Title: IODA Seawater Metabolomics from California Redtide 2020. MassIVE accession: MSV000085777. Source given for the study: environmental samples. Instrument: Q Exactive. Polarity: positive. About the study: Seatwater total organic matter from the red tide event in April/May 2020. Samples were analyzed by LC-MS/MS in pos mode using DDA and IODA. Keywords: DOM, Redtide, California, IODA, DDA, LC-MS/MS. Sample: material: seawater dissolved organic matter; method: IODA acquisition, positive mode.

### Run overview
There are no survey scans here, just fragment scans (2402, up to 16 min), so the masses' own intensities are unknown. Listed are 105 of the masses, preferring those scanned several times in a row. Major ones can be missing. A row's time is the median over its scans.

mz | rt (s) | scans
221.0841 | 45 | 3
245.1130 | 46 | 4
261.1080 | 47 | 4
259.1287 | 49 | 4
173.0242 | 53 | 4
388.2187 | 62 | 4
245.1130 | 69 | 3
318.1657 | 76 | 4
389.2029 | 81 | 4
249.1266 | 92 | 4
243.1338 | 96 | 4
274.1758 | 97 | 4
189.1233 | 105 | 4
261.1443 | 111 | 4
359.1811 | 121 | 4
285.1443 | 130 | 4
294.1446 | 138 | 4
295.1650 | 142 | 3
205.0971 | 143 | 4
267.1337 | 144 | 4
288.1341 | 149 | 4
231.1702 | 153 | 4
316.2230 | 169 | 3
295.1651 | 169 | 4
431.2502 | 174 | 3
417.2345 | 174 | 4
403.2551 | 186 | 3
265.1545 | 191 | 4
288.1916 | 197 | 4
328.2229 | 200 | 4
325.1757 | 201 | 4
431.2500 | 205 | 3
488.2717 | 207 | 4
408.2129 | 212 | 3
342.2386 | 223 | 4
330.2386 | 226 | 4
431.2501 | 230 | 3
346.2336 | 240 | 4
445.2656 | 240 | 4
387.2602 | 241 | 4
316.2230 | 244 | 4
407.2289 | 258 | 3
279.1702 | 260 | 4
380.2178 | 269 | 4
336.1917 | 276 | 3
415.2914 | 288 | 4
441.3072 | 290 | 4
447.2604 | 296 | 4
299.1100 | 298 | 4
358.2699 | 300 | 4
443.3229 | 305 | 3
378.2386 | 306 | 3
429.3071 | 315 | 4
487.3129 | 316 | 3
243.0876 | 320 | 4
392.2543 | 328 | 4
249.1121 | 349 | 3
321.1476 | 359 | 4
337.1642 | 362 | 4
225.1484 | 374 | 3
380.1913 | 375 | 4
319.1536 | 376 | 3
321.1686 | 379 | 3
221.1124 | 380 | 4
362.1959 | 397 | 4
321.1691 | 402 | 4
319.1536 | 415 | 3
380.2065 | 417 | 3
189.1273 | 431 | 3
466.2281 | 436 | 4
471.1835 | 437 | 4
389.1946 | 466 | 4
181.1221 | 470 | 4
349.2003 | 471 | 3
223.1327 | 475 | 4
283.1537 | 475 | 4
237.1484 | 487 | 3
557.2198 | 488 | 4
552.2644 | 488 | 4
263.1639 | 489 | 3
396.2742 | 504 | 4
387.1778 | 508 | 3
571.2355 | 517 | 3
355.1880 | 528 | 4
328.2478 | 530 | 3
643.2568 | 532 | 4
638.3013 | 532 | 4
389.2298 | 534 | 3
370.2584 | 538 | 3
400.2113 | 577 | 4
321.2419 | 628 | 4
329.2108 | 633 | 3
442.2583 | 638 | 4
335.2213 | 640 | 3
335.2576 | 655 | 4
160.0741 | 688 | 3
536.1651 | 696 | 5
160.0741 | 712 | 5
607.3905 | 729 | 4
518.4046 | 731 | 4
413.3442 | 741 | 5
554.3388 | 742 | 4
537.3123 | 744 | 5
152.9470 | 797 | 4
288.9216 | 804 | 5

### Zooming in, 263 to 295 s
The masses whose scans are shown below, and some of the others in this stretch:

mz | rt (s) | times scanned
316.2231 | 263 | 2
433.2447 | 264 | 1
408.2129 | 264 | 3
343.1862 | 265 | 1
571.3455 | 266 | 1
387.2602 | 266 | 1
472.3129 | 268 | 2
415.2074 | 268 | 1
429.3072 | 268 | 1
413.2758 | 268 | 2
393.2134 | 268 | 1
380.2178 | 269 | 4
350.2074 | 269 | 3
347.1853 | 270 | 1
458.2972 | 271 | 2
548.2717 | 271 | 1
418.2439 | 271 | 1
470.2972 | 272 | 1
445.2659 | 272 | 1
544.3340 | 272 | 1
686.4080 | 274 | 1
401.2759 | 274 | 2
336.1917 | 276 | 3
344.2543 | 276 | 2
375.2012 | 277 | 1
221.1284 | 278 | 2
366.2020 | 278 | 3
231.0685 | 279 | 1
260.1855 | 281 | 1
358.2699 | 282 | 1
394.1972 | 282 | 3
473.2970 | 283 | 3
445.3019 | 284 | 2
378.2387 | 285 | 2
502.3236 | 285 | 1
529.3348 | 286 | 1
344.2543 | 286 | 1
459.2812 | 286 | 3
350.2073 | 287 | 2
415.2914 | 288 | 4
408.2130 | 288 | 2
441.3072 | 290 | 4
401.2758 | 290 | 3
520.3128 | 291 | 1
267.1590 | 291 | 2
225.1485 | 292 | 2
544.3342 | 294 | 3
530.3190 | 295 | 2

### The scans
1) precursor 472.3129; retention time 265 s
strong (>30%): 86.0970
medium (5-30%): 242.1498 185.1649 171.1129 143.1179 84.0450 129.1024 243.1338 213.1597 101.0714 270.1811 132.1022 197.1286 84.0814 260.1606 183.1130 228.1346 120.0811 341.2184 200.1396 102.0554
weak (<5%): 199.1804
Assigned ions: 242.1498 C11H20N3O3+, 185.1649 C10H21N2O+, 171.1129 C8H15N2O2+, 143.1179 C7H15N2O+, 86.0970 C5H12N+, 84.0450 C4H6NO+. Ion C22H42N5O6+, likely [M+H]+ of C22H41N5O6; structure open. (p = 0.82)

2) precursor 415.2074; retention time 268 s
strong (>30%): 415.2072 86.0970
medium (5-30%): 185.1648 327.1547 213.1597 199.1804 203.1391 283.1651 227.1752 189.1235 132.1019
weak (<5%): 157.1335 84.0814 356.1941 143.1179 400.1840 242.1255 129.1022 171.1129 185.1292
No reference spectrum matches. Tentative formulas, best first: C19H31N2O8+, score 0.61. If C19H31N2O8+: assigned product ions: 185.1648 C10H21N2O+, 86.0970 C5H12N+. Precursor loses C5H8O4 to 283.1651.

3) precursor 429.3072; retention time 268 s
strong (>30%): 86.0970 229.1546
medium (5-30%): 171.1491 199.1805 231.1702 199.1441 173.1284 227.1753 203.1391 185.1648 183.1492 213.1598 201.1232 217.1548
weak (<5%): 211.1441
Fragments: 229.1546 C11H21N2O3+, 171.1491 C9H19N2O+, 86.0970 C5H12N+. Ion C21H41N4O5+, likely [M+H]+ of C21H40N4O5; structure open. (p = 0.90)

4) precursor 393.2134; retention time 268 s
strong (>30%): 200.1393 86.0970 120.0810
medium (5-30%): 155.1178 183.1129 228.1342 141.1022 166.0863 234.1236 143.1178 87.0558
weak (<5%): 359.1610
Assigned product ions: 200.1393 C9H18N3O2+, 86.0970 C5H12N+. Tentatively Asn-Ile-Phe, CCC(C)C(NC(=O)C(N)CC(N)=O)C(=O)NC(Cc1ccccc1)C(=O)O or a related isomer (C19H28N4O5, [M+H]+). (p = 0.52). Class: Polypeptides.
Structure candidates for C19H28N4O5 [M+H]+, most likely first:
  Asn-Ile-Phe, CCC(C)C(NC(=O)C(N)CC(N)=O)C(=O)NC(Cc1ccccc1)C(=O)O 10%
  Asn-Leu-Phe, CC(C)CC(NC(=O)C(N)CC(N)=O)C(=O)NC(Cc1ccccc1)C(=O)O 8%
  not listed 82%

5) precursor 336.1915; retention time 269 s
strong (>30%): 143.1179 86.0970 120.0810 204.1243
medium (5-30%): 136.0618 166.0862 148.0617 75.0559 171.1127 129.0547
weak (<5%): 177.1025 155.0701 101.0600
Fragment formulas: 171.1127 C8H15N2O2+, 166.0862 C9H12NO2+, 143.1179 C7H15N2O+, 120.0810 C8H10N+, 86.0970 C5H12N+, 75.0559 C2H7N2O+. Ion C17H26N3O4+, likely [M+H]+ of C17H25N3O4; structure open. (p = 0.97).
Structure candidates for C17H25N3O4 [M+H]+, most likely first:
  Gly-Ile-Phe, CCC(C)C(NC(=O)CN)C(=O)NC(Cc1ccccc1)C(=O)O 22%
  Gly-Leu-Phe, CC(C)CC(NC(=O)CN)C(=O)NC(Cc1ccccc1)C(=O)O 19%
  not listed 59%

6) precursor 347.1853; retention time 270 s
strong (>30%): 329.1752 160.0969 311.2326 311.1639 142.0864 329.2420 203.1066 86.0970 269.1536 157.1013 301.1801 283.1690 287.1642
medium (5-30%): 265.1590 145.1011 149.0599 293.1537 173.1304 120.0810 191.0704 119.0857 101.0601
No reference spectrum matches. Formula: undetermined. Precursor loses H2O to 329.1752, 2 H2O to 311.1639, CH2O2 to 301.1801, CH2O2 + H2O to 283.1690. Small ions: 160.0969 C7H14NO3+, 157.1013 C12H13+, 142.0864 C7H12NO2+, 120.0810 C8H10N+, 86.0970 C5H12N+. Possible markers: 120.0810 (phenylalanine immonium), 86.0970 (leucine or isoleucine immonium).

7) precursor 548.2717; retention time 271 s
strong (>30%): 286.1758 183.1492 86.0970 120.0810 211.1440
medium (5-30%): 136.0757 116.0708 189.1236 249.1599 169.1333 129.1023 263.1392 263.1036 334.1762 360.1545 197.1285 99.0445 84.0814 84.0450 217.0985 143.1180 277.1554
Peaks explained: 286.1758 C13H24N3O4+, 183.1492 C10H19N2O+, 120.0810 C8H10N+, 86.0970 C5H12N+. Ion C26H38N5O8+, likely [M+H]+ of C26H37N5O8; structure open. (p = 0.82) Class: Polypeptides.

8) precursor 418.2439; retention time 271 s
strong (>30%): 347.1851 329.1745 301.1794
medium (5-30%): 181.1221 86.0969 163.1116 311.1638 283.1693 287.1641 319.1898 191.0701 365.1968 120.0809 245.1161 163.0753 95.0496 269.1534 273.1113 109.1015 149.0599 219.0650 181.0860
Fragment formulas: 347.1851 C20H27O5+, 329.1745 C20H25O4+, 301.1794 C19H25O3+, 181.1221 C11H17O2+. Ion formula probably C20H36NO8+. (p = 0.62)

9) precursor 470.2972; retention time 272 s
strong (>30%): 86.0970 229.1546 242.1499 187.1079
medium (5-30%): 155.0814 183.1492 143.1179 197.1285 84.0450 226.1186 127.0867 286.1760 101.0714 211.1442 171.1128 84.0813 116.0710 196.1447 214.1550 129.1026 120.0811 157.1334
Fragment formulas: 242.1499 C11H20N3O3+, 229.1546 C11H21N2O3+, 86.0970 C5H12N+. Tentatively CCC(C)C(NC(=O)C1CCCN1C(=O)C(CCC(N)=O)NC(=O)C(N)CC(C)C)C(=O)O or a related isomer (C22H39N5O6, [M+H]+). (p = 0.51)

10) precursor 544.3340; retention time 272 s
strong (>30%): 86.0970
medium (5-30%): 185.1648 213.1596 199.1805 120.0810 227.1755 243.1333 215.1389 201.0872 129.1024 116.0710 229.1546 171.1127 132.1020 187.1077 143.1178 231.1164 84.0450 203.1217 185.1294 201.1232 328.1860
Assigned product ions: 227.1755 C12H23N2O2+, 213.1596 C11H21N2O2+, 199.1805 C11H23N2O+, 185.1648 C10H21N2O+, 120.0810 C8H10N+, 86.0970 C5H12N+. Ion C25H46N5O8+, likely [M+H]+ of C25H45N5O8; structure open. (p = 0.80)

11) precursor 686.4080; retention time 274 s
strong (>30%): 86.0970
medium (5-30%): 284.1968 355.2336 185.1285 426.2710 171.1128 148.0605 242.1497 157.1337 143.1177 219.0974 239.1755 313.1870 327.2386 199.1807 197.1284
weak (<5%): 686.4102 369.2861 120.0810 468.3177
Fragments: 284.1968 C14H26N3O3+, 86.0970 C5H12N+. Ion C31H56N7O10+, likely [M+H]+ of C31H55N7O10; structure open. (p = 0.82)

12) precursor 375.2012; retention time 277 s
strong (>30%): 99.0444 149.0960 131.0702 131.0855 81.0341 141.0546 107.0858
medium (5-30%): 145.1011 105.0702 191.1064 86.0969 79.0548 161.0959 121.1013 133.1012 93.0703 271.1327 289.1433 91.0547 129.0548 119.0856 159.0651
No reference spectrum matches. Formula: undetermined. Small ions: 149.0960 C10H13O+, 141.0546 C7H9O3+, 131.0702 C6H11O3+, 99.0444 C5H7O2+, 81.0341 C5H5O+.

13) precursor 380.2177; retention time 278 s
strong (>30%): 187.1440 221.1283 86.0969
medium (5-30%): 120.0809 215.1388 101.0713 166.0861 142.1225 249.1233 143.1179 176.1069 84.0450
Fragment formulas: 221.1283 C12H17N2O2+, 187.1440 C9H19N2O2+. Ion C19H30N3O5+, likely [M+H]+ of C19H29N3O5; structure open. (p = 0.99). Class: Polypeptides.
Structure candidates for C19H29N3O5 [M+H]+, most likely first:
  Thr-Phe-Ile, CCC(C)C(NC(=O)C(Cc1ccccc1)NC(=O)C(N)C(C)O)C(=O)O 16%
  Thr-Phe-Leu, CC(C)CC(NC(=O)C(Cc1ccccc1)NC(=O)C(N)C(C)O)C(=O)O 5%
  not listed 79%

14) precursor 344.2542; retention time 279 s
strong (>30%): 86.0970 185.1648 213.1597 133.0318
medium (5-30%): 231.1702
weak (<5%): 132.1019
Fragments: 231.1702 C11H23N2O3+, 213.1597 C11H21N2O2+, 185.1648 C10H21N2O+, 86.0970 C5H12N+. Tentatively Val-Leu-Ile, CCC(C)C(NC(=O)C(CC(C)C)NC(=O)C(N)C(C)C)C(=O)O or a related isomer (C17H33N3O4, [M+H]+). (p = 0.51) Class: Polypeptides.

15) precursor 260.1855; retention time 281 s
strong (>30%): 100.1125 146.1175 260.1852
Assigned product ions: 146.1175 C7H16NO2+, 100.1125 C6H14N+. Ion formula probably C13H26NO4+. (p = 0.82) Class: Carboxylic acids and derivatives.

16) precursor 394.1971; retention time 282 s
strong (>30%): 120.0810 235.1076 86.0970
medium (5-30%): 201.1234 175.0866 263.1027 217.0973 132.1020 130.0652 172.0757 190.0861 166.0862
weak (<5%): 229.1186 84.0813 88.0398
Assigned product ions: 235.1076 C12H15N2O3+, 201.1234 C9H17N2O3+, 120.0810 C8H10N+, 86.0970 C5H12N+. Ion C19H28N3O6+, likely [M+H]+ of C19H27N3O6; structure open. (p = 0.98)

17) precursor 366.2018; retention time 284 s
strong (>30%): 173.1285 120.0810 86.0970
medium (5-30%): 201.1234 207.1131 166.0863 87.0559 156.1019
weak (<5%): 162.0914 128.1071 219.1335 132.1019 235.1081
Tentatively Ser-Leu-Phe, CC(C)CC(NC(=O)C(N)CO)C(=O)NC(Cc1ccccc1)C(=O)O or a related isomer (C18H27N3O5, [M+H]+). (p = 0.52). Class: Polypeptides.
Structure candidates for C18H27N3O5 [M+H]+, most likely first:
  Ser-Leu-Phe, CC(C)CC(NC(=O)C(N)CO)C(=O)NC(Cc1ccccc1)C(=O)O 26%
  Ser-Ile-Phe, CCC(C)C(NC(=O)C(N)CO)C(=O)NC(Cc1ccccc1)C(=O)O 7%
  not listed 67%

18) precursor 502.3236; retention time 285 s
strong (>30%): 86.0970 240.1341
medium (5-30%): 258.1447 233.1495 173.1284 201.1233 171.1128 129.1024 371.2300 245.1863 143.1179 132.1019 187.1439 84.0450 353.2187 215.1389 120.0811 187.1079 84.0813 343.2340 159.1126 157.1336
Assigned ions: 240.1341 C11H18N3O3+, 86.0970 C5H12N+. Ion C23H44N5O7+, likely [M+H]+ of C23H43N5O7; structure open. (p = 0.86)

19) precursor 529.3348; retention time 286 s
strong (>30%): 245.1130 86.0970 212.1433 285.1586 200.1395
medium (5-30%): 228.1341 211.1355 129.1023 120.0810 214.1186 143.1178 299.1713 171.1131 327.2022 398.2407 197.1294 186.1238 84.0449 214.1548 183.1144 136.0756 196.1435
Ion formula probably C24H45N6O7+. The call may need more than this one scan. (p = 0.52)

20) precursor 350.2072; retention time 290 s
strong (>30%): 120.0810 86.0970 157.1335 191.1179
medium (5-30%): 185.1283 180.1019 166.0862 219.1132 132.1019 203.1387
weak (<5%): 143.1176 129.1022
Assigned product ions: 157.1335 C8H17N2O+, 120.0810 C8H10N+, 86.0970 C5H12N+. Ion C18H28N3O4+, likely [M+H]+ of C18H27N3O4; structure open. (p = 0.96).
Structure candidates for C18H27N3O4 [M+H]+, most likely first:
  Ala-Phe-Leu, CC(C)CC(NC(=O)C(Cc1ccccc1)NC(=O)C(C)N)C(=O)O 16%
  Ala-Phe-Ile, CCC(C)C(NC(=O)C(Cc1ccccc1)NC(=O)C(C)N)C(=O)O 12%
  not listed 72%

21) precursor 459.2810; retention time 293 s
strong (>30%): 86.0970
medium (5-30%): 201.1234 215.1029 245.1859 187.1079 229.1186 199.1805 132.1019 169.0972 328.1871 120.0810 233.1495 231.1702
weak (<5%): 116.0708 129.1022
Peaks explained: 215.1029 C9H15N2O4+, 201.1234 C9H17N2O3+, 86.0970 C5H12N+. Tentatively CCC(C)C(N)C(=O)NC(CC(C)C)C(=O)NC(CC(=O)O)C(=O)NC(C(=O)O)C(C)C or a related isomer (C21H38N4O7, [M+H]+). (p = 0.52) Class: Polypeptides.

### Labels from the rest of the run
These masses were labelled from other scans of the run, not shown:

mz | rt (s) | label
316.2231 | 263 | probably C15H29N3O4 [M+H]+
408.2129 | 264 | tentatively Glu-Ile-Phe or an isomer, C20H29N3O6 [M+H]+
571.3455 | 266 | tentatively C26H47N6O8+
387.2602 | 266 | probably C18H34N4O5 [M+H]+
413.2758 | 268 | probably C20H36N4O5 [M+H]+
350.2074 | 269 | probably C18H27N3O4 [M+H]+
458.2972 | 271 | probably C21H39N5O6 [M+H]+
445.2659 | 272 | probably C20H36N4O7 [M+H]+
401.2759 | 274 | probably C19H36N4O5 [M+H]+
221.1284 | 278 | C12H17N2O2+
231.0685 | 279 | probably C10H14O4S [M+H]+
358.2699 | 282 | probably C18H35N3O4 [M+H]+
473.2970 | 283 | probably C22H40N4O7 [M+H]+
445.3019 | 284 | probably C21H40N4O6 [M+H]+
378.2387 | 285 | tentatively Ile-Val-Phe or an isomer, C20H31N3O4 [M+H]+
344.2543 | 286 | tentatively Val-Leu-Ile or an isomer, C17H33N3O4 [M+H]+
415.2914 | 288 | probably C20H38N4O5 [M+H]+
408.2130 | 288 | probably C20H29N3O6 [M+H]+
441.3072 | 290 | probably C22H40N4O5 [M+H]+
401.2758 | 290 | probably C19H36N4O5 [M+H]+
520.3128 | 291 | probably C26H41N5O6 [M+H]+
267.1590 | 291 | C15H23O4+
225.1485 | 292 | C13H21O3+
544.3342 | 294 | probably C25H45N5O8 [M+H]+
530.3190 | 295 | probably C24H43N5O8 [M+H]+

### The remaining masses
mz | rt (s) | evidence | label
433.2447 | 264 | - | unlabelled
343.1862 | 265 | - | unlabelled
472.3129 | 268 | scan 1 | probably C22H41N5O6 [M+H]+
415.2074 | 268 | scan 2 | unlabelled
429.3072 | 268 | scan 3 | probably C21H40N4O5 [M+H]+
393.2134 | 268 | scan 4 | tentatively Asn-Ile-Phe or an isomer, C19H28N4O5 [M+H]+
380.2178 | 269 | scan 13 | probably C19H29N3O5 [M+H]+
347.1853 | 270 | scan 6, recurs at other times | unlabelled (perhaps background, or a peak's tail)
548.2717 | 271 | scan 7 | probably C26H37N5O8 [M+H]+
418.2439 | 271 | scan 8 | tentatively C20H36NO8+
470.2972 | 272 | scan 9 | tentatively CCC(C)C(NC(=O)C1CCCN1C(=O)C(CCC(N)=O)NC(=O)C(N)CC(C)C)C(=O)O or an isomer, C22H39N5O6 [M+H]+
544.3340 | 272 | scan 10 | probably C25H45N5O8 [M+H]+
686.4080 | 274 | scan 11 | probably C31H55N7O10 [M+H]+
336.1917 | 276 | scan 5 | probably C17H25N3O4 [M+H]+
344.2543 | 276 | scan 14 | tentatively Val-Leu-Ile or an isomer, C17H33N3O4 [M+H]+
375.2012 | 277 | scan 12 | unlabelled
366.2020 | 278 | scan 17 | tentatively Ser-Leu-Phe or an isomer, C18H27N3O5 [M+H]+
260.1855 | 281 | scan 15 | tentatively C13H26NO4+
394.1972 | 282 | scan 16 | probably C19H27N3O6 [M+H]+
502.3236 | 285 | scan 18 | probably C23H43N5O7 [M+H]+
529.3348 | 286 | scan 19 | tentatively C24H45N6O7+
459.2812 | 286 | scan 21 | tentatively CCC(C)C(N)C(=O)NC(CC(C)C)C(=O)NC(CC(=O)O)C(=O)NC(C(=O)O)C(C)C or an isomer, C21H38N4O7 [M+H]+
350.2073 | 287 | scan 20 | probably C18H27N3O4 [M+H]+